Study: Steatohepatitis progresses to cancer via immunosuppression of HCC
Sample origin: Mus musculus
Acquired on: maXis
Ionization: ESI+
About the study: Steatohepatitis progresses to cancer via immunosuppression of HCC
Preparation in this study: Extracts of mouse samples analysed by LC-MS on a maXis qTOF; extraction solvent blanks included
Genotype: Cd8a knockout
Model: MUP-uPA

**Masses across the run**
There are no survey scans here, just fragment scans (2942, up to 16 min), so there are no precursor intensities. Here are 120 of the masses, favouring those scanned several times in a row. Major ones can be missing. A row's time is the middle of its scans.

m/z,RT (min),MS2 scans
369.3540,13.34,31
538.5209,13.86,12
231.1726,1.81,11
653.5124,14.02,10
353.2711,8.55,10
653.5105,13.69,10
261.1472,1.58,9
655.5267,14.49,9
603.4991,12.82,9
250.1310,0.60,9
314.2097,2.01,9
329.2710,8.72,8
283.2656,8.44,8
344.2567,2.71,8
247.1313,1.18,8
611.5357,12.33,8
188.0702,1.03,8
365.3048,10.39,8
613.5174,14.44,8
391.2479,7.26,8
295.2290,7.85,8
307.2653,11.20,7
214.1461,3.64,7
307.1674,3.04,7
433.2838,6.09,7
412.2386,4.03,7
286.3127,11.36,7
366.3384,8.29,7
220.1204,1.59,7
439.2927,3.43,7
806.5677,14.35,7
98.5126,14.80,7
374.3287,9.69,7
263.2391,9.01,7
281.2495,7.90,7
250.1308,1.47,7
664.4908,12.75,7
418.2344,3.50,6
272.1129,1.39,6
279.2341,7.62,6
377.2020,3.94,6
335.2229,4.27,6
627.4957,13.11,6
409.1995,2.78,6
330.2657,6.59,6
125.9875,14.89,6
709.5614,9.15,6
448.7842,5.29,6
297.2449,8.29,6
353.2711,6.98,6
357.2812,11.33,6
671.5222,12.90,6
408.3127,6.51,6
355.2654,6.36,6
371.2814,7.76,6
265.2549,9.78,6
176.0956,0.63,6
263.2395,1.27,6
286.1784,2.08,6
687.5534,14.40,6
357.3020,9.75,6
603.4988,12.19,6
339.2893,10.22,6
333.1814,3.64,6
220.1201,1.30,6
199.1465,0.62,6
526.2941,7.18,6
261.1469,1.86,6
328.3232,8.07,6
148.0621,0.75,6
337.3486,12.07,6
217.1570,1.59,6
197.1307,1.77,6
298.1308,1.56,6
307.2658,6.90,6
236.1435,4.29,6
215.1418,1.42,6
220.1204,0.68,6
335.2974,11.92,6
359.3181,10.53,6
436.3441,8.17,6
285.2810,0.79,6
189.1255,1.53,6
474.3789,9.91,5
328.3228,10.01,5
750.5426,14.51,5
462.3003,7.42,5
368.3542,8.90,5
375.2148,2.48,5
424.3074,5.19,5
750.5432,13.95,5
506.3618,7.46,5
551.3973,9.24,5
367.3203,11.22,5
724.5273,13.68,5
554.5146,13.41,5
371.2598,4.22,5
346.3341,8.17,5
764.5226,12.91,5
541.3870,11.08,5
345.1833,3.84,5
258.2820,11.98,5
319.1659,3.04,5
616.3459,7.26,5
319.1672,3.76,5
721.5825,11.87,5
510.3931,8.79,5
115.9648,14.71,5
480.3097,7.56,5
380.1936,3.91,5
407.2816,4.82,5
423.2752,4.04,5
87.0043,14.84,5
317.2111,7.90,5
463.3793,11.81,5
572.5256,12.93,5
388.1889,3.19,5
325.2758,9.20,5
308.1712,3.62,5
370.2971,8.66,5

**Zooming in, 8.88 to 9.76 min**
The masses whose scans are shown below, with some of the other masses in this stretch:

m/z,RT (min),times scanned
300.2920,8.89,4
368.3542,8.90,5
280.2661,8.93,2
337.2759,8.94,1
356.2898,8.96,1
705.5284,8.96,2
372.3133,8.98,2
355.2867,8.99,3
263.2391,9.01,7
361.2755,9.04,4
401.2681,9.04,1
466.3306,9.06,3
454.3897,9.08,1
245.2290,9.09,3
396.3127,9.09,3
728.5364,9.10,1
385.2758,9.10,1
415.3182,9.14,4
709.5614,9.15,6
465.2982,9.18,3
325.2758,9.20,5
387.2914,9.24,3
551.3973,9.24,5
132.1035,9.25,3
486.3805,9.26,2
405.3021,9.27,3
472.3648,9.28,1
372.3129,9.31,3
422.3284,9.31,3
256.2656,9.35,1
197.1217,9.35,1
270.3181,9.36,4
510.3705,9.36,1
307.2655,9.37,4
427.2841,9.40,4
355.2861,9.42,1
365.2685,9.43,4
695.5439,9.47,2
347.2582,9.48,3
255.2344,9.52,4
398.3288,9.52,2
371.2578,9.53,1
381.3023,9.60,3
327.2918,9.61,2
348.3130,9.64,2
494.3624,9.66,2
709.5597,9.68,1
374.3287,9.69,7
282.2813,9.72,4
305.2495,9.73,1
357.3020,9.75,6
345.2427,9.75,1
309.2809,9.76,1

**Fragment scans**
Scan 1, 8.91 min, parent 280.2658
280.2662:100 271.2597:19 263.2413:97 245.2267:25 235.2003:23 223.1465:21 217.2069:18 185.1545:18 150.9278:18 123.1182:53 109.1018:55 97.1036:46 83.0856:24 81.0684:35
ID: Tentatively the lipid FA 18:2 amide (C18H33NO, [M+H]+). Confidence 0.58.
Peak assignments: 263.2413 C18H31O+ loss of NH3 | 245.2267 C18H29+ loss of H2O + NH3 | 123.1182 C9H15+ loss of C9H19NO | 109.1018 C8H13+ loss of C10H21NO | 97.1036 C7H13+ loss of C11H21NO | 83.0856 C6H11+ loss of C12H23NO

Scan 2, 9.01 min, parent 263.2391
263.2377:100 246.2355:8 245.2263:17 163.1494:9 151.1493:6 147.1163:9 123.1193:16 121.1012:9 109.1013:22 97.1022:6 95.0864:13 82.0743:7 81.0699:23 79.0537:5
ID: Elutes with scan 1, and together they fit one molecule, C18H33NO, as [M+H]+ there and [M+H-NH3]+ here. The ion is then C18H31O+.
Peak assignments: 263.2377 precursor | 245.2263 C18H29+ loss of H2O | 163.1494 C12H19+ loss of C6H12O | 151.1493 C11H19+ loss of C7H12O | 147.1163 C11H15+ loss of C7H16O | 123.1193 C9H15+ loss of C9H16O | 121.1012 C9H13+ loss of C9H18O | 109.1013 C8H13+ loss of C10H18O | 97.1022 C7H13+ loss of C11H18O | 95.0864 C7H11+ loss of C11H20O | 81.0699 C6H9+ loss of C12H22O | 79.0537 C6H7+ loss of C12H24O

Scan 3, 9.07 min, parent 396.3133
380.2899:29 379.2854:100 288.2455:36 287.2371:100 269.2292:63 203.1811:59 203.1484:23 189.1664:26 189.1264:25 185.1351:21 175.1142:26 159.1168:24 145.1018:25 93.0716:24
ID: The ion is C23H42NO4+. Confidence 1.00.
Peak assignments: 379.2854 C23H39O4+ loss of NH3 | 287.2371 C20H31O+ | 269.2292 C20H29+ | 203.1811 C15H23+ loss of C8H19NO4 | 189.1664 C14H21+ | 189.1264 C13H17O+ | 185.1351 C14H17+ | 175.1142 C12H15O+ | 159.1168 C12H15+ | 145.1018 C11H13+ | 93.0716 C7H9+

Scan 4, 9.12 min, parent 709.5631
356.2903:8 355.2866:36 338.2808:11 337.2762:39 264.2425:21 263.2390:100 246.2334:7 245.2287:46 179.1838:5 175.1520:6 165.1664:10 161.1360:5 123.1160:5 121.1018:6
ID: The ion is C42H77O8+. Confidence 1.00.
Peak assignments: 355.2866 C21H39O4+ | 337.2762 C21H37O3+ | 263.2390 C18H31O+ | 245.2287 C18H29+ | 165.1664 C12H21+ | 123.1160 C9H15+ | 121.1018 C9H13+

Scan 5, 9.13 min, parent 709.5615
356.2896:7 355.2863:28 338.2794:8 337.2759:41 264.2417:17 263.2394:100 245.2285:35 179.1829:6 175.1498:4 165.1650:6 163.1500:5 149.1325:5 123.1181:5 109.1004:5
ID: The ion is C42H77O8+. Confidence 1.00.
Peak assignments: 355.2863 C21H39O4+ | 337.2759 C21H37O3+ | 263.2394 C18H31O+ | 245.2285 C18H29+ | 165.1650 C12H21+ | 163.1500 C12H19+ | 149.1325 C11H17+ | 123.1181 C9H15+ | 109.1004 C8H13+

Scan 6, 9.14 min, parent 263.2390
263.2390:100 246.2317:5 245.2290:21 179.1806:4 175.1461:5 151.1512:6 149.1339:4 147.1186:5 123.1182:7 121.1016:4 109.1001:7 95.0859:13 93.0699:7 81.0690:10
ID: This mass peaks at the same time as that of scan 1, and the two masses fit one molecule, C18H33NO, as [M+H]+ there and [M+H-NH3]+ here. That would make the ion C18H31O+.
Peak assignments: 263.2390 precursor | 245.2290 C18H29+ loss of H2O | 179.1806 C13H23+ loss of C5H8O | 149.1339 C11H17+ loss of C7H14O | 147.1186 C11H15+ loss of C7H16O | 123.1182 C9H15+ loss of C9H16O | 121.1016 C9H13+ loss of C9H18O | 109.1001 C8H13+ loss of C10H18O | 95.0859 C7H11+ loss of C11H20O | 93.0699 C7H9+ loss of C11H22O | 81.0690 C6H9+ loss of C12H22O

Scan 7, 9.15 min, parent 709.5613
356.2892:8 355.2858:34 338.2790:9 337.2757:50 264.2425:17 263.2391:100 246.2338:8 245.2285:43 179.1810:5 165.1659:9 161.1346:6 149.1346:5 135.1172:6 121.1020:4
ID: The ion is C42H77O8+. Confidence 1.00.
Peak assignments: 355.2858 C21H39O4+ | 337.2757 C21H37O3+ | 263.2391 C18H31O+ | 245.2285 C18H29+ | 179.1810 C13H23+ | 165.1659 C12H21+ | 161.1346 C12H17+ | 149.1346 C11H17+ | 135.1172 C10H15+ | 121.1020 C9H13+

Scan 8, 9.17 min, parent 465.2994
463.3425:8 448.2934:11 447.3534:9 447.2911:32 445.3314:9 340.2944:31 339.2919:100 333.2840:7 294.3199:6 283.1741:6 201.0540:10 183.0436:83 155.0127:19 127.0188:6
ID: Likely formula C23H45O7P ([M+H]+, ion C23H46O7P+). Confidence 0.95. Class: Glycerophospholipids.
Ranked candidates for C23H45O7P [M+H]+: 0.50 CCCCCCCCC=CCCCCCCCC(=O)OCC(O)COP(=O)(O)OCC | 0.18 CCCCCCCCC=CCCCCCCCC(=O)OCC(O)COP(=O)(OC)OC | 0.32 something else
Peak assignments: 447.2911 C23H44O6P+ loss of H2O | 339.2919 C21H39O3+ loss of C2H7O4P | 333.2840 C22H37O2+

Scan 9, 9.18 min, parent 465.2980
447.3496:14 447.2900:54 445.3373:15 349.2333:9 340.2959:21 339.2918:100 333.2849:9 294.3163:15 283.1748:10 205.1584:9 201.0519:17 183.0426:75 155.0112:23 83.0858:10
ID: Likely formula C23H45O7P ([M+H]+, ion C23H46O7P+). Confidence 0.94. Class: Glycerophospholipids.
Ranked candidates for C23H45O7P [M+H]+: 0.50 CCCCCCCCC=CCCCCCCCC(=O)OCC(O)COP(=O)(O)OCC | 0.18 CCCCCCCCC=CCCCCCCCC(=O)OCC(O)COP(=O)(OC)OC | 0.32 something else
Peak assignments: 447.2900 C23H44O6P+ loss of H2O | 339.2918 C21H39O3+ loss of C2H7O4P | 205.1584 C14H21O+ | 201.0519 C5H14O6P+ | 183.0426 C5H12O5P+ | 155.0112 C3H8O5P+ | 83.0858 C6H11+

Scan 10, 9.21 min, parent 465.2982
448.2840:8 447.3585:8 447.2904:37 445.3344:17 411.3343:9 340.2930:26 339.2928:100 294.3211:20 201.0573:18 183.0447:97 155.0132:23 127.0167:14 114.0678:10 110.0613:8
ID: Likely formula C23H45O7P ([M+H]+, ion C23H46O7P+). Confidence 0.92. Class: Glycerophospholipids.
Ranked candidates for C23H45O7P [M+H]+: 0.50 CCCCCCCCC=CCCCCCCCC(=O)OCC(O)COP(=O)(O)OCC | 0.18 CCCCCCCCC=CCCCCCCCC(=O)OCC(O)COP(=O)(OC)OC | 0.32 something else
Peak assignments: 447.2904 C23H44O6P+ loss of H2O | 339.2928 C21H39O3+ loss of C2H7O4P

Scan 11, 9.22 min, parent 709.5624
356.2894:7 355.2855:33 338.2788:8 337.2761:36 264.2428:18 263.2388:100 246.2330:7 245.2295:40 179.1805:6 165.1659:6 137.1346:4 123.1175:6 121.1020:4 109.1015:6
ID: The ion is C42H77O8+. Confidence 1.00.
Peak assignments: 355.2855 C21H39O4+ | 337.2761 C21H37O3+ | 263.2388 C18H31O+ | 245.2295 C18H29+ | 179.1805 C13H23+ | 165.1659 C12H21+ | 137.1346 C10H17+ | 123.1175 C9H15+ | 121.1020 C9H13+ | 109.1015 C8H13+

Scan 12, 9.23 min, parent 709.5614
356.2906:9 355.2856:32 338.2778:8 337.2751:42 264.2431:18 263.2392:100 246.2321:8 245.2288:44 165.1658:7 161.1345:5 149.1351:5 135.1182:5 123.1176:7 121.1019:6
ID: The ion is C42H77O8+. Confidence 1.00.
Peak assignments: 355.2856 C21H39O4+ | 337.2751 C21H37O3+ | 263.2392 C18H31O+ | 245.2288 C18H29+ | 165.1658 C12H21+ | 161.1345 C12H17+ | 149.1351 C11H17+ | 135.1182 C10H15+ | 123.1176 C9H15+ | 121.1019 C9H13+

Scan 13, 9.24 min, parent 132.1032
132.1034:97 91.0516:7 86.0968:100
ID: Likely formula C6H13NO2 ([M+H]+, ion C6H14NO2+). Confidence 0.99. Class: Carboxylic acids and derivatives.
Ranked candidates for C6H13NO2 [M+H]+: 0.09 Leucine, CC(C)CC(N)C(=O)O | 0.05 Isoleucine, CCC(C)C(N)C(=O)O | 0.04 Norleucine, CCCCC(N)C(=O)O | 0.82 something else
Peak assignments: 132.1034 precursor | 86.0968 C5H12N+ loss of CH2O2

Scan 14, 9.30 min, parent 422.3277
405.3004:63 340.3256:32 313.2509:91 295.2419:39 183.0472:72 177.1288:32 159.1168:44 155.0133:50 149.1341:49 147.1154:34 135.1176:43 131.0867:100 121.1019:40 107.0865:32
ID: The ion is C25H44NO4+. Confidence 1.00.
Peak assignments: 405.3004 C25H41O4+ loss of NH3 | 340.3256 C21H42NO2+ loss of C4H2O2 | 313.2509 C22H33O+ | 295.2419 C22H31+ | 177.1288 C12H17O+ | 159.1168 C12H15+ | 149.1341 C11H17+ | 135.1176 C10H15+ | 131.0867 C10H11+ | 121.1019 C9H13+ | 107.0865 C8H11+

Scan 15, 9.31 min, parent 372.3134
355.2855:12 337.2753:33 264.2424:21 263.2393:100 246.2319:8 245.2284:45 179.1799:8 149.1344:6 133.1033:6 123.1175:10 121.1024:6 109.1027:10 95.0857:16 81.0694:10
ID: Tentative: MG 18:2 (C21H38O4, [M+NH4]+). (monoacylglycerol).
Peak assignments: 337.2753 C21H37O3+ loss of H2O + NH3 | 263.2393 C18H31O+ | 245.2284 C18H29+ | 179.1799 C13H23+ loss of C8H19NO4 | 149.1344 C11H17+ | 133.1033 C10H13+ | 123.1175 C9H15+ | 121.1024 C9H13+ | 109.1027 C8H13+ | 95.0857 C7H11+ | 81.0694 C6H9+

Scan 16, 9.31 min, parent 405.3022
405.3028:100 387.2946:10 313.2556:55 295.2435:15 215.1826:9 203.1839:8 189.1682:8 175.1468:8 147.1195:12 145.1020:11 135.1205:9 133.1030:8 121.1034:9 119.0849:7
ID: The ion is C25H41O4+. Confidence 1.00. Class: Glycerolipids.
Peak assignments: 405.3028 precursor | 387.2946 C25H39O3+ loss of H2O | 313.2556 C22H33O+ loss of C3H8O3 | 295.2435 C22H31+ | 215.1826 C16H23+ loss of C9H18O4 | 147.1195 C11H15+ | 145.1020 C11H13+ | 133.1030 C10H13+ | 121.1034 C9H13+ | 119.0849 C9H11+

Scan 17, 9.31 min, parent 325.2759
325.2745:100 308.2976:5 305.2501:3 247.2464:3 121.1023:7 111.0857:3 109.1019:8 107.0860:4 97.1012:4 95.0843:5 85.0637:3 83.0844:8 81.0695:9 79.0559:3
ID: The ion is C20H37O3+. Confidence 0.93.
Peak assignments: 325.2745 precursor | 121.1023 C9H13+ | 109.1019 C8H13+ | 107.0860 C8H11+ | 97.1012 C7H13+ | 95.0843 C7H11+ | 85.0637 C5H9O+ | 83.0844 C6H11+ | 81.0695 C6H9+ | 79.0559 C6H7+

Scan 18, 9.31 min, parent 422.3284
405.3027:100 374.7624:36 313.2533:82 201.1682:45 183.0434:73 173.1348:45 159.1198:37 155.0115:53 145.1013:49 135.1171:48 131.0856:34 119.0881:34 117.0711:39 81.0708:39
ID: The ion is C25H44NO4+. Confidence 1.00.
Peak assignments: 405.3027 C25H41O4+ loss of NH3 | 313.2533 C22H33O+ | 173.1348 C13H17+ | 145.1013 C11H13+ | 135.1171 C10H15+ | 131.0856 C10H11+ | 117.0711 C9H9+ | 81.0708 C6H9+

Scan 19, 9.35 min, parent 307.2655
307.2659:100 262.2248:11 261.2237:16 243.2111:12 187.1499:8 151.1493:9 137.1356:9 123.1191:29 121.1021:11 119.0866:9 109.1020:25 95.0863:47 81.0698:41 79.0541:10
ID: The ion is C20H35O2+. Confidence 0.96.
Peak assignments: 307.2659 precursor | 261.2237 C18H29O+ loss of C2H6O | 243.2111 C18H27+ | 151.1493 C11H19+ loss of C9H16O2 | 123.1191 C9H15+ loss of C11H20O2 | 121.1021 C9H13+ loss of C11H22O2 | 119.0866 C9H11+ loss of C11H24O2 | 109.1020 C8H13+ loss of C12H22O2 | 95.0863 C7H11+ | 81.0698 C6H9+ | 79.0541 C6H7+

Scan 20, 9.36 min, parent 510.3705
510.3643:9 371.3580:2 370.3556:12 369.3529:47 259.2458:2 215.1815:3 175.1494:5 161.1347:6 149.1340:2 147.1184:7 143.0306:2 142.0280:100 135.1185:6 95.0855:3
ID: C29H52NO4P, [M+H]+: C1C=C2CC(OP(=O)(O)OCCN)CCC2(C)C2CCC3(C)C(C(C)CCCC(C)C)CCC3C12 or an isomer (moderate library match).
Peak assignments: 369.3529 C27H45+ loss of C2H8NO4P | 259.2458 C19H31+ | 215.1815 C16H23+ | 175.1494 C13H19+ | 161.1347 C12H17+ | 149.1340 C11H17+ | 147.1184 C11H15+ | 135.1185 C10H15+ | 95.0855 C7H11+

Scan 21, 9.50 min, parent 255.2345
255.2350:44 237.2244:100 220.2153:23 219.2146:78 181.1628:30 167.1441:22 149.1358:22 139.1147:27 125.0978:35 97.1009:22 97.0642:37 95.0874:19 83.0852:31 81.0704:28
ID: The ion is C16H31O2+. Confidence 0.98.
Peak assignments: 255.2350 precursor | 237.2244 C16H29O+ loss of H2O | 219.2146 C16H27+ loss of 2 H2O | 167.1441 C11H19O+ loss of C5H12O | 125.0978 C8H13O+ loss of C8H18O | 97.1009 C7H13+ loss of C9H18O2 | 97.0642 C6H9O+ loss of C10H22O | 95.0874 C7H11+ loss of C9H20O2 | 83.0852 C6H11+ loss of C10H20O2 | 81.0704 C6H9+ loss of C10H22O2

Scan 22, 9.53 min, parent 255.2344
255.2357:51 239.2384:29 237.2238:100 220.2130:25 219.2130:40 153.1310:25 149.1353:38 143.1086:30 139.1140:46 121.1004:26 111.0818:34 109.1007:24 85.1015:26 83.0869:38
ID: The ion is C16H31O2+. Confidence 0.96.
Peak assignments: 255.2357 precursor | 237.2238 C16H29O+ loss of H2O | 219.2130 C16H27+ loss of 2 H2O | 143.1086 C8H15O2+ loss of C8H16 | 139.1140 C9H15O+ loss of C7H16O | 121.1004 C9H13+ | 111.0818 C7H11O+ loss of C9H20O | 109.1007 C8H13+ loss of C8H18O2 | 85.1015 C6H13+ loss of C10H18O2 | 83.0869 C6H11+ loss of C10H20O2

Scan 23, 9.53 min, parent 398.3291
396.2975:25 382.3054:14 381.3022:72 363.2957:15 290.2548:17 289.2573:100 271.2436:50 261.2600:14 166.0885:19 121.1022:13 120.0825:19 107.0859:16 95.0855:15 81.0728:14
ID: The ion is C23H44NO4+. Confidence 1.00. Class: Glycerolipids.
Peak assignments: 381.3022 C23H41O4+ loss of NH3 | 363.2957 C23H39O3+ loss of H2O + NH3 | 289.2573 C20H33O+ | 271.2436 C20H31+ | 261.2600 C19H33+ loss of C4H11NO4 | 166.0885 C9H12NO2+ | 121.1022 C9H13+ | 107.0859 C8H11+ | 95.0855 C7H11+

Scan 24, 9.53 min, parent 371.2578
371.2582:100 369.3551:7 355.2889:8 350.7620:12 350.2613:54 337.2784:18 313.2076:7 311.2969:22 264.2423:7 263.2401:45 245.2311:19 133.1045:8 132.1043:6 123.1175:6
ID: Ion formula probably C22H36NaO3+. Another ion of the same compound would help confirm this.

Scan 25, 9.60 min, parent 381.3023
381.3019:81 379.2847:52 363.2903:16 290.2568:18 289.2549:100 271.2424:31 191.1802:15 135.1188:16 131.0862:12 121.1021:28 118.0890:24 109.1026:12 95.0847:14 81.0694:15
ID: The ion is C23H41O4+. Confidence 0.98.
Peak assignments: 381.3019 precursor | 363.2903 C23H39O3+ loss of H2O | 289.2549 C20H33O+ loss of C3H8O3 | 271.2424 C20H31+ | 191.1802 C14H23+ loss of C9H18O4 | 135.1188 C10H15+ | 131.0862 C10H11+ | 121.1021 C9H13+ | 109.1026 C8H13+ | 95.0847 C7H11+ | 81.0694 C6H9+

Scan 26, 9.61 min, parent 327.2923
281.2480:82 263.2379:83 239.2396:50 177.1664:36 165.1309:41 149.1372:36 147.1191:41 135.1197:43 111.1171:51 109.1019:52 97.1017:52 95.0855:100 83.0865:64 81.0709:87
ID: Level 3: related to FA 18:2 ethyl ester, with +H2O (+18.0106 Da). That gives C20H39O3+. The formula is firmer than the structure.
Peak assignments: 281.2480 C18H33O2+ loss of C2H6O | 263.2379 C18H31O+ | 239.2396 C16H31O+ loss of C4H8O2 | 147.1191 C11H15+ | 111.1171 C8H15+ | 109.1019 C8H13+ | 97.1017 C7H13+ | 95.0855 C7H11+ | 83.0865 C6H11+ | 81.0709 C6H9+

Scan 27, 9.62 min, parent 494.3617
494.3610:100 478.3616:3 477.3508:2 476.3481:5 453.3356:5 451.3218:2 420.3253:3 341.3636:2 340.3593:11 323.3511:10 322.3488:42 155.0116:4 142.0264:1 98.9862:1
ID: C25H52NO6P, [M+H]+: LPE O-20:1 or an isomer (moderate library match). The chain is known only by its carbons and double bonds. Class: ether lysophosphatidylethanolamine.
Peak assignments: 494.3610 precursor | 476.3481 C25H51NO5P+ loss of H2O | 420.3253 C22H47NO4P+ loss of C3H6O2 | 340.3593 C22H46NO+ loss of C3H7O5P | 322.3488 C22H44N+ loss of C3H9O6P | 155.0116 C3H8O5P+

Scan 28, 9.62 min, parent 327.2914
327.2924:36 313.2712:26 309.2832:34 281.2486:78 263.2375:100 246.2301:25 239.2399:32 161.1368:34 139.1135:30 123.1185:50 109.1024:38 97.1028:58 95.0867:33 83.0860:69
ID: The ion is C20H39O3+. Confidence 0.94. Class: Fatty Acyls.
Peak assignments: 327.2924 precursor | 309.2832 C20H37O2+ loss of H2O | 281.2486 C18H33O2+ loss of C2H6O | 263.2375 C18H31O+ | 239.2399 C16H31O+ loss of C4H8O2 | 139.1135 C9H15O+ loss of C11H24O2 | 123.1185 C9H15+ | 109.1024 C8H13+ | 97.1028 C7H13+ | 95.0867 C7H11+ | 83.0860 C6H11+

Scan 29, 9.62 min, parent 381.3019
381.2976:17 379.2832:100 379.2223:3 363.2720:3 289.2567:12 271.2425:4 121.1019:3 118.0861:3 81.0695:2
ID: The ion is C23H41O4+. This scan alone may not settle the call.

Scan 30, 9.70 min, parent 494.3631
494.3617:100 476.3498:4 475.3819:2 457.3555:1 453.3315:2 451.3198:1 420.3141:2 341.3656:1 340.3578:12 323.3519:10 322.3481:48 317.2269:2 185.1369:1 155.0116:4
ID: C25H52NO6P, [M+H]+: LPE O-20:1 or an isomer (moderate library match). Class: ether lysophosphatidylethanolamine.
Peak assignments: 494.3617 precursor | 476.3498 C25H51NO5P+ loss of H2O | 340.3578 C22H46NO+ loss of C3H7O5P | 322.3481 C22H44N+ loss of C3H9O6P | 155.0116 C3H8O5P+

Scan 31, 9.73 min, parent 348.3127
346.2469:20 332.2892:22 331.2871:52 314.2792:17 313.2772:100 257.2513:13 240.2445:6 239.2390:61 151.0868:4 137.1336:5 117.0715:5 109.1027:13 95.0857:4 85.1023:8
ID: Level 3: C19H38O4 | [M+NH4]+ | MG 16:0 or isomer. Branching and the place of the chain on the backbone are not determined. Compound class: monoacylglycerol.
Peak assignments: 331.2871 C19H39O4+ loss of NH3 | 313.2772 C19H37O3+ loss of H2O + NH3 | 257.2513 C16H33O2+ loss of C3H9NO2 | 239.2390 C16H31O+ | 137.1336 C10H17+ | 109.1027 C8H13+ | 95.0857 C7H11+ | 85.1023 C6H13+

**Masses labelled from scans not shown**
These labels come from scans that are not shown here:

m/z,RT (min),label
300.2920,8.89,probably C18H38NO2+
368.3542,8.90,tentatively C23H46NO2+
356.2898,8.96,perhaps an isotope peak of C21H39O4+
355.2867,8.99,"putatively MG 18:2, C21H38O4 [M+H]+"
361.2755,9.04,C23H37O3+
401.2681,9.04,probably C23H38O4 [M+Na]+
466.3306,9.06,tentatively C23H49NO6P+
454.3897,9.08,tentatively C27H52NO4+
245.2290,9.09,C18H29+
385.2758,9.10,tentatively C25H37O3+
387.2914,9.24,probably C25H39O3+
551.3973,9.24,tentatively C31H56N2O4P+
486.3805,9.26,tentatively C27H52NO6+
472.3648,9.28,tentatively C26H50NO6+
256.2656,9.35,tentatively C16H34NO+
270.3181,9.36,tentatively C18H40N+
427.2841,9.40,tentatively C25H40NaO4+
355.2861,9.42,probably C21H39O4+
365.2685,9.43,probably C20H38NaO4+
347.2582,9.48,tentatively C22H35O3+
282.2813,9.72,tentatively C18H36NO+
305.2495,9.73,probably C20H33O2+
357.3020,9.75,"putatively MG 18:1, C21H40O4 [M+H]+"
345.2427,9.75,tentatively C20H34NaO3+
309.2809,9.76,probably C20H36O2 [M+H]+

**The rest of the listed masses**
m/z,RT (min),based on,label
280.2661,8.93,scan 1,"tentatively FA 18:2 amide, C18H33NO [M+H]+"
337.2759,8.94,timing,probably [M+H-H2O]+ of the molecule that gives 355.2867 (putatively MG 18:2)
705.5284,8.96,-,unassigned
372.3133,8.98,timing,probably [M+NH4]+ of the molecule that gives 355.2867 (putatively MG 18:2)
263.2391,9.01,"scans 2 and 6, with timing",probably [M+H-NH3]+ of the molecule that gives 280.2661 (tentatively FA 18:2 amide)
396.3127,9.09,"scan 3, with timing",probably [M+NH4]+ of the molecule that gives 401.2681 (C23H38O4)
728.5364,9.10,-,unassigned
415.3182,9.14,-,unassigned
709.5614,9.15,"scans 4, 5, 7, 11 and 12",C42H77O8+
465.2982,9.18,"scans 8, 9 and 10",probably C23H45O7P [M+H]+
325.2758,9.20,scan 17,C20H37O3+
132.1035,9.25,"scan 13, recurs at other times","probably C6H13NO2 [M+H]+ (perhaps background, or a peak's tail)"
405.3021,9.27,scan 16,C25H41O4+
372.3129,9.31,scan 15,"tentatively MG 18:2 or an isomer, C21H38O4 [M+NH4]+"
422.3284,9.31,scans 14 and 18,C25H44NO4+
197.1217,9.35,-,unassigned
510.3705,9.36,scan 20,"tentatively CC(C)CCCC(C)C1CCC2C3CC=C4CC(OP(=O)(O)OCCN)CCC4(C)C3CCC12C or an isomer, C29H52NO4P [M+H]+"
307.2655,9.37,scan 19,C20H35O2+
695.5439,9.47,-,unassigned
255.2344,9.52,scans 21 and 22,C16H31O2+
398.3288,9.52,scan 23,C23H44NO4+
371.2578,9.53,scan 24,tentatively C22H36NaO3+
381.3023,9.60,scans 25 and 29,C23H41O4+
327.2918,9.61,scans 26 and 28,C20H39O3+
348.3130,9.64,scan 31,"tentatively MG 16:0 or an isomer, C19H38O4 [M+NH4]+"
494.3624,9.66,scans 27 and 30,"tentatively LPE O-20:1 or an isomer, C25H52NO6P [M+H]+"
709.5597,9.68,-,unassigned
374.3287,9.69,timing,probably [M+NH4]+ of the molecule that gives 357.3020 (putatively MG 18:1)

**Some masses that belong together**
- At 8.93 min, 2 masses probably come from one molecule, tentatively FA 18:2 amide (C18H33NO): 280.2661 [M+H]+ and 263.2391 [M+H-NH3]+.
- At 8.99 min, 3 masses probably come from one molecule, putatively MG 18:2 (C21H38O4): 355.2867 [M+H]+, 372.3133 [M+NH4]+ and 337.2759 [M+H-H2O]+.
- At 9.04 min, 2 masses probably come from one molecule, C23H38O4: 401.2681 [M+Na]+ and 396.3127 [M+NH4]+.
- At 9.75 min, 2 masses probably come from one molecule, putatively MG 18:1 (C21H40O4): 357.3020 [M+H]+ and 374.3287 [M+NH4]+.